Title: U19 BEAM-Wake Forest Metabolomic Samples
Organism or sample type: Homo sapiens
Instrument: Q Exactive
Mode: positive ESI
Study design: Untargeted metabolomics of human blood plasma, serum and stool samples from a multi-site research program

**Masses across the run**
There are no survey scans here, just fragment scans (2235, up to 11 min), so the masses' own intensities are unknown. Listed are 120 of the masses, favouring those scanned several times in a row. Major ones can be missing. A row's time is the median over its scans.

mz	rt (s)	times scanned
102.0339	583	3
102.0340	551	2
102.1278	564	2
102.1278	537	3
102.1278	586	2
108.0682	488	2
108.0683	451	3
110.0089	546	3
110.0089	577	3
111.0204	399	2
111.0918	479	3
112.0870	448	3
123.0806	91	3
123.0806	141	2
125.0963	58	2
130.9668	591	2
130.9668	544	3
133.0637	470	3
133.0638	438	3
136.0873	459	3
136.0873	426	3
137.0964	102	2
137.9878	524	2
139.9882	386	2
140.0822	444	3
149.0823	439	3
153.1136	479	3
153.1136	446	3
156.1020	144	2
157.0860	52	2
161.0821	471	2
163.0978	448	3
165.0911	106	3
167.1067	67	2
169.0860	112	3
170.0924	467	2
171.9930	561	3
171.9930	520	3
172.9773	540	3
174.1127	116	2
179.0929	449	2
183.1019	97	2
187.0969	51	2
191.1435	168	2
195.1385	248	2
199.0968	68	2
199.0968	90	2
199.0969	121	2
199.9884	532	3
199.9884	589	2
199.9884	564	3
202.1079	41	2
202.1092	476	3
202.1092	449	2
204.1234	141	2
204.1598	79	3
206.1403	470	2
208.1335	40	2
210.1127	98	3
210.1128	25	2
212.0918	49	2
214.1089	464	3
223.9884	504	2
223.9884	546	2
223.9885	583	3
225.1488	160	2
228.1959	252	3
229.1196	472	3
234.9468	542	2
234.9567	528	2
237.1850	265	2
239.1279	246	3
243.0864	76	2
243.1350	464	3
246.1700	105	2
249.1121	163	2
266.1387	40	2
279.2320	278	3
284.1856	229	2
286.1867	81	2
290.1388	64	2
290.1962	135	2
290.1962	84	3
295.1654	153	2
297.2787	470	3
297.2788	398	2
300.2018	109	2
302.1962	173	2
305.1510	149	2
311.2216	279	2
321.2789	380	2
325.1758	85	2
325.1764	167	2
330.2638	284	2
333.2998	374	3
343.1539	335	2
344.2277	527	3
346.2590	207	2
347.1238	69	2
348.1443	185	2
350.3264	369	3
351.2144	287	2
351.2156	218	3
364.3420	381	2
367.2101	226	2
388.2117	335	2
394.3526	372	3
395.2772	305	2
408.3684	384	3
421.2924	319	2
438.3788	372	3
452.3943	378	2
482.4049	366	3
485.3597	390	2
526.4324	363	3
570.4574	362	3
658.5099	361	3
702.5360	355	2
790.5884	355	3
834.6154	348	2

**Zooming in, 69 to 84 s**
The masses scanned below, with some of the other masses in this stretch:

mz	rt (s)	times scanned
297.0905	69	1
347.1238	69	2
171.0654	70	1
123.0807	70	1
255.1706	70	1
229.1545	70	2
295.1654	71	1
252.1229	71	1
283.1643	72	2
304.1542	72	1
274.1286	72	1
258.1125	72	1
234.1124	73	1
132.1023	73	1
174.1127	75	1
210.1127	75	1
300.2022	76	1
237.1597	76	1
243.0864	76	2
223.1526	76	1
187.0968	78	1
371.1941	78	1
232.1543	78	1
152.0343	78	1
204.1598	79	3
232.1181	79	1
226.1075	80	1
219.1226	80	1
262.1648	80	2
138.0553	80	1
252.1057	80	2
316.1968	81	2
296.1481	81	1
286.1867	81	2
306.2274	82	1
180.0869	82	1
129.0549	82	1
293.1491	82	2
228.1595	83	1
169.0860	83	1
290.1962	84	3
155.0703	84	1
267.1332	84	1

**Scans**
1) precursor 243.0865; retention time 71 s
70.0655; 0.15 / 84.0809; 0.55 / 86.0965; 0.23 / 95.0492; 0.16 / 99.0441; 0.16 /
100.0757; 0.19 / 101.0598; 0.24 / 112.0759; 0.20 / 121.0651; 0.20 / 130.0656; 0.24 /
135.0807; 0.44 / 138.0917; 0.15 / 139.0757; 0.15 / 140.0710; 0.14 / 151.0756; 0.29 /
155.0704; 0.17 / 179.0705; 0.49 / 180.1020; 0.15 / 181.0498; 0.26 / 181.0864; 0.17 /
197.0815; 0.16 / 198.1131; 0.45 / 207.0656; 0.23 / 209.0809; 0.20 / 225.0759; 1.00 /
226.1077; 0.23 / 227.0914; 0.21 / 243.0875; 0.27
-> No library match. Formula: undetermined. Neutral losses: H2O to 225.0759, 2 H2O to 207.0656, CH2O2 to 197.0815, CH2O2 + H2O to 179.0705. Small ions: 155.0704 C8H11O3+, 151.0756 C9H11O2+, 140.0710 C7H10NO2+, 139.0757 C8H11O2+, 138.0917 C8H12NO+, 135.0807 C9H11O+, 130.0656 C9H8N+, 121.0651 C8H9O+, 112.0759 C6H10NO+, 101.0598 C5H9O2+, 100.0757 C5H10NO+, 99.0441 C5H7O2+, 95.0492 C6H7O+, 84.0809 C5H10N+, 70.0655 C4H8N+. Often a marker: 130.0656 (indole methylene), 84.0809 (lysine or pipecolate immonium); isomers are possible.

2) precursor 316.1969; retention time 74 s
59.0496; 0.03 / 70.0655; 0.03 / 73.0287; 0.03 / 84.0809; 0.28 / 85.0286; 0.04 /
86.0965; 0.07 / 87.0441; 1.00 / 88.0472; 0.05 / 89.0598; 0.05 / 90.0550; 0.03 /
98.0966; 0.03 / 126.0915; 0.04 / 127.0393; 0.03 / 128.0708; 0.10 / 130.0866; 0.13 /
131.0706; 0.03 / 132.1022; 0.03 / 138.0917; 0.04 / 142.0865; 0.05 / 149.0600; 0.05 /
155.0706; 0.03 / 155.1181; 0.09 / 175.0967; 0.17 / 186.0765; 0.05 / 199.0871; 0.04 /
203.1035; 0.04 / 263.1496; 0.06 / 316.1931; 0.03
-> Best ion formula, uncertain: C12H30NO8+. Another ion of the same compound would help confirm this.
Annotated peaks:
m/z 263.1496 C12H23O6+
m/z 149.0600 C9H9O2+
m/z 142.0865 C7H12NO2+
m/z 130.0866 C6H12NO2+
m/z 128.0708 C6H10NO2+
m/z 89.0598 C4H9O2+
m/z 87.0441 C4H7O2+
m/z 86.0965 C5H12N+
m/z 85.0286 C4H5O2+
m/z 84.0809 C5H10N+

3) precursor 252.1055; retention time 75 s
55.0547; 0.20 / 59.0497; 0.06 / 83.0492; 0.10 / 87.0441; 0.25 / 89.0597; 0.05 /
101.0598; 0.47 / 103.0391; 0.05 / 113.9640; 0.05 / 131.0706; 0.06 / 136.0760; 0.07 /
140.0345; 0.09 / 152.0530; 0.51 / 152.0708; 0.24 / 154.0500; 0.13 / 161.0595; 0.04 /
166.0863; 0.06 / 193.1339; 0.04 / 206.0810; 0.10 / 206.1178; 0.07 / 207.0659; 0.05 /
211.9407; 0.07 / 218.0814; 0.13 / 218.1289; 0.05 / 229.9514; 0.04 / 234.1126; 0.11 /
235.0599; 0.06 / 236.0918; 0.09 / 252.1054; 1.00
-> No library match. Tentative formulas, best first: C13H18NO2S+ 0.47. Small ions: 152.0708 C8H10NO2+, 136.0760 C8H10NO+, 101.0598 C5H9O2+, 89.0597 C4H9O2+, 87.0441 C4H7O2+, 83.0492 C5H7O+, 59.0497 C3H7O+, 55.0547 C4H7+.

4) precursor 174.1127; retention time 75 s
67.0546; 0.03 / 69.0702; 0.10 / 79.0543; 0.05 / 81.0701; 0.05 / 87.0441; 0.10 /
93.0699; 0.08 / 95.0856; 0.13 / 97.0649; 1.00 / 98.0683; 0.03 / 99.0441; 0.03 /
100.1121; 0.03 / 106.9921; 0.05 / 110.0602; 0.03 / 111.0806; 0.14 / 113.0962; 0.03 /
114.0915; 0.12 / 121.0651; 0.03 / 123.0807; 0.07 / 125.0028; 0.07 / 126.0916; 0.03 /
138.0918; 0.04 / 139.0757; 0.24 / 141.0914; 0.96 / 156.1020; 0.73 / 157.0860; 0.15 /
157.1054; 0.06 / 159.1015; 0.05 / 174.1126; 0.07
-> The ion is C8H16NO3+.
Annotated peaks:
m/z 174.1126 C8H16NO3+ precursor
m/z 157.0860 C8H13O3+
m/z 156.1020 C8H14NO2+
m/z 139.0757 C8H11O2+
m/z 138.0918 C8H12NO+
m/z 114.0915 C6H12NO+
m/z 111.0806 C7H11O+
m/z 97.0649 C6H9O+
m/z 95.0856 C7H11+
m/z 93.0699 C7H9+
m/z 87.0441 C4H7O2+
m/z 81.0701 C6H9+
m/z 79.0543 C6H7+
m/z 69.0702 C5H9+

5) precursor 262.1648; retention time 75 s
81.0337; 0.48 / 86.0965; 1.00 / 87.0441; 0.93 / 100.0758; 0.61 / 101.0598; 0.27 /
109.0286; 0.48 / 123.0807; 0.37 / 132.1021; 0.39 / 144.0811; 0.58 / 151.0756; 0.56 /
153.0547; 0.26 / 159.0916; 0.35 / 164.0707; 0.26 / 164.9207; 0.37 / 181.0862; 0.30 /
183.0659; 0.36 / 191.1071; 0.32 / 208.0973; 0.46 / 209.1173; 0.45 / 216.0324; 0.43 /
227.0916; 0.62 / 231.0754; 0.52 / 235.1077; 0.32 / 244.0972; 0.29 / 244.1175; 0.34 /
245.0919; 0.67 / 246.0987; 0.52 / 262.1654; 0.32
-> The ion is C12H24NO5+. This scan alone may not settle the call.
Annotated peaks:
m/z 262.1654 C12H24NO5+ precursor
m/z 209.1173 C12H17O3+
m/z 191.1071 C12H15O2+
m/z 181.0862 C10H13O3+
m/z 164.0707 C9H10NO2+
m/z 151.0756 C9H11O2+
m/z 123.0807 C8H11O+
m/z 109.0286 C6H5O2+
m/z 101.0598 C5H9O2+
m/z 87.0441 C4H7O2+
m/z 81.0337 C5H5O+

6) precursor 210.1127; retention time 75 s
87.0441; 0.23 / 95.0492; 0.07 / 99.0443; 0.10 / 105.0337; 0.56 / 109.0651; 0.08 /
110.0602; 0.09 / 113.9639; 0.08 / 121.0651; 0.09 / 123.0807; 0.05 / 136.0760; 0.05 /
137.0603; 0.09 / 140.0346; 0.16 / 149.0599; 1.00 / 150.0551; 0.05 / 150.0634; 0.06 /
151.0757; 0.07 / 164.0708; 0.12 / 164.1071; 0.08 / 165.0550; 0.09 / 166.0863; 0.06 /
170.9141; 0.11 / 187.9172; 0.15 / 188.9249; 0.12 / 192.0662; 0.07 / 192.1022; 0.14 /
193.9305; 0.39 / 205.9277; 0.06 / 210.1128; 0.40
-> The ion is C11H16NO3+.
Annotated peaks:
m/z 210.1128 C11H16NO3+ precursor
m/z 192.1022 C11H14NO2+
m/z 166.0863 C9H12NO2+
m/z 165.0550 C9H9O3+
m/z 164.1071 C10H14NO+
m/z 164.0708 C9H10NO2+
m/z 151.0757 C9H11O2+
m/z 150.0551 C8H8NO2+
m/z 149.0599 C9H9O2+
m/z 140.0346 C6H6NO3+
m/z 137.0603 C8H9O2+
m/z 136.0760 C8H10NO+
m/z 123.0807 C8H11O+
m/z 121.0651 C8H9O+
m/z 110.0602 C6H8NO+
m/z 109.0651 C7H9O+
m/z 105.0337 C7H5O+
m/z 99.0443 C5H7O2+
m/z 95.0492 C6H7O+
m/z 87.0441 C4H7O2+

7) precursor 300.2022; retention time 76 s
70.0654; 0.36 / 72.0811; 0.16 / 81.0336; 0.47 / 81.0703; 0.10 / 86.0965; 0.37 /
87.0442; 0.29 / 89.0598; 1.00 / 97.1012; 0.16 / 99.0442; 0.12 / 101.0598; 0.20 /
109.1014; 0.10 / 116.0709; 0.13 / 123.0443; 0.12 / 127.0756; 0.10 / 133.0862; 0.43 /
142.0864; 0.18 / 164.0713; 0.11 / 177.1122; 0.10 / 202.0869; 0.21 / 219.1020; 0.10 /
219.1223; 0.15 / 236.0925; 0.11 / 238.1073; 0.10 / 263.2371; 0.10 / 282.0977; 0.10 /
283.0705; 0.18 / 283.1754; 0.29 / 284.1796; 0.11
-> Best ion formula, uncertain: C12H30NO7+. This scan alone may not settle the call.
Annotated peaks:
m/z 283.1754 C12H27O7+
m/z 219.1223 C10H19O5+
m/z 133.0862 C6H13O3+
m/z 127.0756 C7H11O2+
m/z 123.0443 C7H7O2+
m/z 109.1014 C8H13+
m/z 101.0598 C5H9O2+
m/z 99.0442 C5H7O2+
m/z 97.1012 C7H13+
m/z 89.0598 C4H9O2+
m/z 87.0442 C4H7O2+
m/z 81.0703 C6H9+
m/z 81.0336 C5H5O+

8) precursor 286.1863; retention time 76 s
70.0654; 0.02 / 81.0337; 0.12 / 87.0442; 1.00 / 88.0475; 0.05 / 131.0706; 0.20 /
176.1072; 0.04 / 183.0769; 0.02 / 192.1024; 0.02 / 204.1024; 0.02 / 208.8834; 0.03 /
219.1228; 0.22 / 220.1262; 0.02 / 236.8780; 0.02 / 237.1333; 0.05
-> Best ion formula, uncertain: C11H28NO7+.
Annotated peaks:
m/z 237.1333 C10H21O6+
m/z 219.1228 C10H19O5+
m/z 131.0706 C6H11O3+
m/z 87.0442 C4H7O2+
m/z 81.0337 C5H5O+
Possible structures for C11H24O7 [M+NH4]+ (probability):
0.15 COC(O)COCCOCCOCCOCCO
0.85 other

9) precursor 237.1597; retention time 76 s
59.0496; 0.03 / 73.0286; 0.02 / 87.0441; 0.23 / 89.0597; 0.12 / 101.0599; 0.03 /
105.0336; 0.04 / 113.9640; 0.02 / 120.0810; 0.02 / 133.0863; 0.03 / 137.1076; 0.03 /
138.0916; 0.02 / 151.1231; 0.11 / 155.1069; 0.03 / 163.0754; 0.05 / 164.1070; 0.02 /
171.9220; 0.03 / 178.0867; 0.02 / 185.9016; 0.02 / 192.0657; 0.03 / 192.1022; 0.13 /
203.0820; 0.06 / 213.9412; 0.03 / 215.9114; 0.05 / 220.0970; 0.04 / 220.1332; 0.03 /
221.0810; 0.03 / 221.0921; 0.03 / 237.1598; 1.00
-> Ion C13H21N2O2+, likely [M+NH4]+ of C13H17NO2; structure open.
Annotated peaks:
m/z 237.1598 C13H21N2O2+ precursor
m/z 220.1332 C13H18NO2+
m/z 192.1022 C11H14NO2+
m/z 178.0867 C10H12NO2+
m/z 164.1070 C10H14NO+
m/z 163.0754 C10H11O2+
m/z 155.1069 C9H15O2+
m/z 151.1231 C9H15N2+
m/z 138.0916 C8H12NO+
m/z 137.1076 C8H13N2+
m/z 120.0810 C8H10N+
m/z 105.0336 C7H5O+
m/z 101.0599 C5H9O2+
m/z 87.0441 C4H7O2+
m/z 73.0286 C3H5O2+
m/z 59.0496 C3H7O+

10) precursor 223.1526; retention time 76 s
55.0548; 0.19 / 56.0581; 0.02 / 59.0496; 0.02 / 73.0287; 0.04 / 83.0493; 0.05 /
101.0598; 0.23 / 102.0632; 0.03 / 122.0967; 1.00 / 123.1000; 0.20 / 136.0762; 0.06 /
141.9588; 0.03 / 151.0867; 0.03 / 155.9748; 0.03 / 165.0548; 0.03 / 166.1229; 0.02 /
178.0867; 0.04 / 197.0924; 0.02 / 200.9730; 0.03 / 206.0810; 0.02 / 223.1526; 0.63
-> The ion is C13H20NO2+. The selected precursor is its M+1 isotope peak.

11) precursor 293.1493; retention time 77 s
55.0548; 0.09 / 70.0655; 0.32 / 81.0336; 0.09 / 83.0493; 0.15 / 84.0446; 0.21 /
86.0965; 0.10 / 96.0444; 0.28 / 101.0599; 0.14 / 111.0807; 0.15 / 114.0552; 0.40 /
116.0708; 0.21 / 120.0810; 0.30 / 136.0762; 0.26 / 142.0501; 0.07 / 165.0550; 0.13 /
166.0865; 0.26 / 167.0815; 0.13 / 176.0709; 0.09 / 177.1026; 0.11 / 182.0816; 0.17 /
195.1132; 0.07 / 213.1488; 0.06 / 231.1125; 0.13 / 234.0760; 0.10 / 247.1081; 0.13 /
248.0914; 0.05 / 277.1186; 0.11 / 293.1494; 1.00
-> Ion C15H21N2O4+, likely [M+H]+ of C15H20N2O4; structure open.
Annotated peaks:
m/z 293.1494 C15H21N2O4+ precursor
m/z 277.1186 C14H17N2O4+
m/z 248.0914 C13H14NO4+
m/z 247.1081 C13H15N2O3+
m/z 234.0760 C12H12NO4+
m/z 231.1125 C13H15N2O2+
m/z 195.1132 C10H15N2O2+
m/z 182.0816 C9H12NO3+
m/z 177.1026 C10H13N2O+
m/z 176.0709 C10H10NO2+
m/z 167.0815 C8H11N2O2+
m/z 166.0865 C9H12NO2+
m/z 165.0550 C9H9O3+
m/z 142.0501 C6H8NO3+
m/z 136.0762 C8H10NO+
m/z 120.0810 C8H10N+
m/z 116.0708 C5H10NO2+
m/z 114.0552 C5H8NO2+
m/z 111.0807 C7H11O+
m/z 101.0599 C5H9O2+
m/z 96.0444 C5H6NO+
m/z 86.0965 C5H12N+
m/z 84.0446 C4H6NO+
m/z 83.0493 C5H7O+
m/z 81.0336 C5H5O+
m/z 70.0655 C4H8N+
m/z 55.0548 C4H7+

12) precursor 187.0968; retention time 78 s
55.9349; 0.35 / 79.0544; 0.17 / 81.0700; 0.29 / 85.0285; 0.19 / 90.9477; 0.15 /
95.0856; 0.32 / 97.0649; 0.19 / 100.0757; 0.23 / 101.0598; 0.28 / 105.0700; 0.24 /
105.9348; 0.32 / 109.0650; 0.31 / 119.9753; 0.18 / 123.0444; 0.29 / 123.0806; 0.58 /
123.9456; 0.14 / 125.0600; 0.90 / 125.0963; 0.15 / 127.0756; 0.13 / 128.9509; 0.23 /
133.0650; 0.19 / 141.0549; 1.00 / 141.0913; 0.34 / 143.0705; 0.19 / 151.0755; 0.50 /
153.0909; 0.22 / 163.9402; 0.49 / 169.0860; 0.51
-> Precursor ion composition C9H15O4+; no structure assigned.
Annotated peaks:
m/z 169.0860 C9H13O3+
m/z 151.0755 C9H11O2+
m/z 143.0705 C7H11O3+
m/z 141.0913 C8H13O2+
m/z 141.0549 C7H9O3+
m/z 133.0650 C9H9O+
m/z 127.0756 C7H11O2+
m/z 125.0963 C8H13O+
m/z 125.0600 C7H9O2+
m/z 123.0806 C8H11O+
m/z 123.0444 C7H7O2+
m/z 109.0650 C7H9O+
m/z 105.0700 C8H9+
m/z 101.0598 C5H9O2+
m/z 97.0649 C6H9O+
m/z 95.0856 C7H11+
m/z 85.0285 C4H5O2+
m/z 81.0700 C6H9+
m/z 79.0544 C6H7+

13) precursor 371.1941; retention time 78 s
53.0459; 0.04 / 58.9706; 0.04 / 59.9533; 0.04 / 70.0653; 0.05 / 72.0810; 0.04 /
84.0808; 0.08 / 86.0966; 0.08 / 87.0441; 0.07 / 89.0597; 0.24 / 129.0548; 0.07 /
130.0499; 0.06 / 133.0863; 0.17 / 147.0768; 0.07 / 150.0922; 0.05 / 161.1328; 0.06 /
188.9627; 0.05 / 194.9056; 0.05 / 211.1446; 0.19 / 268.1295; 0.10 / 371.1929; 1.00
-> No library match. Formula: undetermined. Small ions: 161.1328 C12H17+, 147.0768 C5H11N2O3+, 133.0863 C6H13O3+, 130.0499 C5H8NO3+, 129.0548 C6H9O3+, 89.0597 C4H9O2+, 87.0441 C4H7O2+, 86.0966 C5H12N+, 84.0808 C5H10N+, 72.0810 C4H10N+, 70.0653 C4H8N+. Often a marker: 133.0863 (polyethylene glycol unit), 89.0597 (polyethylene glycol unit), 86.0966 (leucine or isoleucine immonium); isomers are possible.

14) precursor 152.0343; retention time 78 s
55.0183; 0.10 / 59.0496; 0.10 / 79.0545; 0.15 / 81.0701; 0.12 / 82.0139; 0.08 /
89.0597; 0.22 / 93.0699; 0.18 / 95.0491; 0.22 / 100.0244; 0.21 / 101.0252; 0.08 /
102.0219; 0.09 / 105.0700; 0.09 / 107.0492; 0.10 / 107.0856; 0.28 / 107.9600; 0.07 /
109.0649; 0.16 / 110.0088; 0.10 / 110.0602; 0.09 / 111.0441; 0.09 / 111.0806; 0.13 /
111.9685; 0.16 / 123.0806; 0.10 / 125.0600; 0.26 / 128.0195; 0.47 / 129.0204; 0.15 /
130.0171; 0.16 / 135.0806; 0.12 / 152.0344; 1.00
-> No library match. Formula: undetermined. Small ions: 89.0597 C4H9O2+, 55.0183 C3H3O+. Often a marker: 89.0597 (polyethylene glycol unit); isomers are possible.

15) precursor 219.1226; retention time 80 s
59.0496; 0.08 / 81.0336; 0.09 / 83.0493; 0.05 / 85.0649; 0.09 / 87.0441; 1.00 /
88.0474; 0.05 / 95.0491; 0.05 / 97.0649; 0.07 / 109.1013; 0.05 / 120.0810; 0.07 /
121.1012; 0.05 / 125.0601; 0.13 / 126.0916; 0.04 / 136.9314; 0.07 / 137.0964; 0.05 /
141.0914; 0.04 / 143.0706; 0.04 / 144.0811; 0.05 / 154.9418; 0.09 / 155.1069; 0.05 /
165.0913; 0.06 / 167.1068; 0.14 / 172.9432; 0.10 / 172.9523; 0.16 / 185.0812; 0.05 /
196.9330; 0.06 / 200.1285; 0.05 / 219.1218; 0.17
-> Ion C10H19O5+, likely [M+H]+ of C10H18O5; structure open.
Annotated peaks:
m/z 219.1218 C10H19O5+ precursor
m/z 185.0812 C9H13O4+
m/z 165.0913 C10H13O2+
m/z 155.1069 C9H15O2+
m/z 143.0706 C7H11O3+
m/z 141.0914 C8H13O2+
m/z 137.0964 C9H13O+
m/z 125.0601 C7H9O2+
m/z 121.1012 C9H13+
m/z 109.1013 C8H13+
m/z 97.0649 C6H9O+
m/z 95.0491 C6H7O+
m/z 87.0441 C4H7O2+
m/z 85.0649 C5H9O+
m/z 83.0493 C5H7O+
m/z 81.0336 C5H5O+
m/z 59.0496 C3H7O+

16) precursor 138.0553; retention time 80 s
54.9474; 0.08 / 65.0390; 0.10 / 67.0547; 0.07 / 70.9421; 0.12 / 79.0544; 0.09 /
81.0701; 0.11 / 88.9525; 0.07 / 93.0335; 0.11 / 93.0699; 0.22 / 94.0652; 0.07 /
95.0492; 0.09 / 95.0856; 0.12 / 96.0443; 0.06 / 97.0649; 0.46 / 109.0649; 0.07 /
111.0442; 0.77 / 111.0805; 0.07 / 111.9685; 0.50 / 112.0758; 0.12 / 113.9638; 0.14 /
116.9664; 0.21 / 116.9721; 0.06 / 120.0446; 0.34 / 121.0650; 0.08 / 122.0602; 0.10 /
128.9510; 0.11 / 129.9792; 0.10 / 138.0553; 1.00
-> Best ion formula, uncertain: C7H8NO2+.

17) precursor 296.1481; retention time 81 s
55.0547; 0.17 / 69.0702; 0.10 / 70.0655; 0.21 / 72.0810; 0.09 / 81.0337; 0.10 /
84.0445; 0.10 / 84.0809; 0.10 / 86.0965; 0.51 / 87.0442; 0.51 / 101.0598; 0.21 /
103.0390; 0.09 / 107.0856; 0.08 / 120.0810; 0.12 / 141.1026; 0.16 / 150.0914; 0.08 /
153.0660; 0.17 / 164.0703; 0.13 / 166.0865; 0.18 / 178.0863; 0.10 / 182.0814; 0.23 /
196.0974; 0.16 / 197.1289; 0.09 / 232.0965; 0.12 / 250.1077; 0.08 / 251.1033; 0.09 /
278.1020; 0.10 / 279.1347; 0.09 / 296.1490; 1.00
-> Best ion formula, uncertain: C15H22NO5+. This scan alone may not settle the call.
Annotated peaks:
m/z 296.1490 C15H22NO5+ precursor
m/z 250.1077 C13H16NO4+
m/z 232.0965 C13H14NO3+
m/z 196.0974 C10H14NO3+
m/z 182.0814 C9H12NO3+
m/z 178.0863 C10H12NO2+
m/z 166.0865 C9H12NO2+
m/z 164.0703 C9H10NO2+
m/z 150.0914 C9H12NO+
m/z 120.0810 C8H10N+
m/z 107.0856 C8H11+
m/z 103.0390 C4H7O3+
m/z 101.0598 C5H9O2+
m/z 87.0442 C4H7O2+
m/z 86.0965 C5H12N+
m/z 84.0809 C5H10N+
m/z 84.0445 C4H6NO+
m/z 81.0337 C5H5O+
m/z 72.0810 C4H10N+
m/z 70.0655 C4H8N+
m/z 69.0702 C5H9+
m/z 55.0547 C4H7+

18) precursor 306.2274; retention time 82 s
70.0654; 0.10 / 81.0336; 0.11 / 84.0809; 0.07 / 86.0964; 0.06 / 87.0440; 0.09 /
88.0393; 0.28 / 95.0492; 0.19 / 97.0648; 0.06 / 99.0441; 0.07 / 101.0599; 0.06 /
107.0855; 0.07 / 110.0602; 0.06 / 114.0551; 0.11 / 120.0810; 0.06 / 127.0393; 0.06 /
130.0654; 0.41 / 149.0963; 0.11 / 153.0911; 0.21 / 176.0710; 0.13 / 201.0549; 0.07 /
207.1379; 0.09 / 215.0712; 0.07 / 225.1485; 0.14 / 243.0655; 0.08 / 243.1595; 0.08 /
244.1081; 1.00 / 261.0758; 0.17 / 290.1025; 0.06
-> Best ion formula, uncertain: C15H32NO5+. Another ion of the same compound would help confirm this.
Annotated peaks:
m/z 243.1595 C13H23O4+
m/z 225.1485 C13H21O3+
m/z 207.1379 C13H19O2+
m/z 153.0911 C9H13O2+
m/z 149.0963 C10H13O+
m/z 130.0654 C9H8N+
m/z 127.0393 C6H7O3+
m/z 120.0810 C8H10N+
m/z 114.0551 C5H8NO2+
m/z 110.0602 C6H8NO+
m/z 107.0855 C8H11+
m/z 101.0599 C5H9O2+
m/z 99.0441 C5H7O2+
m/z 97.0648 C6H9O+
m/z 95.0492 C6H7O+
m/z 88.0393 C3H6NO2+
m/z 87.0440 C4H7O2+
m/z 86.0964 C5H12N+
m/z 84.0809 C5H10N+
m/z 81.0336 C5H5O+
m/z 70.0654 C4H8N+

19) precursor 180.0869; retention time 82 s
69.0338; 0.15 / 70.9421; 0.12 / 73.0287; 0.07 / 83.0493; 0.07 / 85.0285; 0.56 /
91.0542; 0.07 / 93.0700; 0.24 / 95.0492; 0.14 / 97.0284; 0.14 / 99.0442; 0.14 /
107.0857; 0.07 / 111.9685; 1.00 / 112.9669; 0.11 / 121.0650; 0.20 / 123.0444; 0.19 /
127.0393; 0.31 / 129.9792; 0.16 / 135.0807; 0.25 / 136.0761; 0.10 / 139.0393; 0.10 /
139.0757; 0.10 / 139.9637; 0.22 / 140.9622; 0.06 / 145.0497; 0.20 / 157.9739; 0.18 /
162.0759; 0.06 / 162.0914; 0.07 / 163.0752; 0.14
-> Ion C6H14NO5+, likely [M+NH4]+ of C6H10O5; structure open. Much of the strong signal is not assigned to this ion.

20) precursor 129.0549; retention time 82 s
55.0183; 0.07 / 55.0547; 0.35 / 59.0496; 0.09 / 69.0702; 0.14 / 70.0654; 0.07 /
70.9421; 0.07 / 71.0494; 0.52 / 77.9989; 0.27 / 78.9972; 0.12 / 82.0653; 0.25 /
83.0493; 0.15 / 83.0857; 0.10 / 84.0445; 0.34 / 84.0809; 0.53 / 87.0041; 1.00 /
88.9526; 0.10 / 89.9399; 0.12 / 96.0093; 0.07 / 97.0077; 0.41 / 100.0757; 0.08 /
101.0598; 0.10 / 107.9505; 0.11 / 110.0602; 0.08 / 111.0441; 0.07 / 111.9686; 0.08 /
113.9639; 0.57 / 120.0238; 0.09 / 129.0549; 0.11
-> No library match. Formula: undetermined. Neutral losses: CO to 101.0598, CH2O2 to 83.0493, C2H2O3 to 55.0547. Small ions: 111.0441 C6H7O2+, 101.0598 C5H9O2+, 84.0445 C4H6NO+, 83.0493 C5H7O+, 71.0494 C4H7O+, 69.0702 C5H9+, 59.0496 C3H7O+, 55.0547 C4H7+, 55.0183 C3H3O+. Often a marker: 84.0445 (glutamate or glutamine fragment); isomers are possible.

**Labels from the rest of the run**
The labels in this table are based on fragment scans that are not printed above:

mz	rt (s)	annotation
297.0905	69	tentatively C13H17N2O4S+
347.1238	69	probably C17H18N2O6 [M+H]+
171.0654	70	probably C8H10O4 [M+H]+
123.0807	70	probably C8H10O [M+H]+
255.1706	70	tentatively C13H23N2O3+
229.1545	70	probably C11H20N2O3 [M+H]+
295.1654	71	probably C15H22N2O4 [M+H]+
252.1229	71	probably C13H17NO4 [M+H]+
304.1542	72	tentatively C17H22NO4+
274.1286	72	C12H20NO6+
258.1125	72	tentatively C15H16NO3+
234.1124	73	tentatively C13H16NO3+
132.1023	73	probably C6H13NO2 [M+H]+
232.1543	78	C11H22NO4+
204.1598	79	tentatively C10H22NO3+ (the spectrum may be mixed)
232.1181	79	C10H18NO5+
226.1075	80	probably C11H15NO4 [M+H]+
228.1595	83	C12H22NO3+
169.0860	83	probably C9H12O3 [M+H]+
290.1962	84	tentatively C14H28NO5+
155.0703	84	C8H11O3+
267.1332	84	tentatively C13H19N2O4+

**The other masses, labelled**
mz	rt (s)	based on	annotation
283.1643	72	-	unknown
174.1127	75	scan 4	C8H16NO3+
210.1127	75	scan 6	C11H16NO3+
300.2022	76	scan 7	tentatively C12H30NO7+
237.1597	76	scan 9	probably C13H17NO2 [M+NH4]+
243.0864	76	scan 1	unknown
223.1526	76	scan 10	perhaps an isotope peak of C13H20NO2+
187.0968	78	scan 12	C9H15O4+
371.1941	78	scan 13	unknown
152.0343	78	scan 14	unknown
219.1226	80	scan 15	probably C10H18O5 [M+H]+
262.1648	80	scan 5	probably C12H24NO5+
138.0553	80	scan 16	tentatively C7H8NO2+
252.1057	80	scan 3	unknown
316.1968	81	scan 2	tentatively C12H30NO8+
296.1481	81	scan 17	tentatively C15H22NO5+
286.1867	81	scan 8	tentatively C11H28NO7+
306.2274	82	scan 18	tentatively C15H32NO5+
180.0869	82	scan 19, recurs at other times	probably C6H10O5 [M+NH4]+ (the spectrum may be mixed) (perhaps background, or a peak's tail)
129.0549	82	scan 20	unknown
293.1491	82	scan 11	probably C15H20N2O4 [M+H]+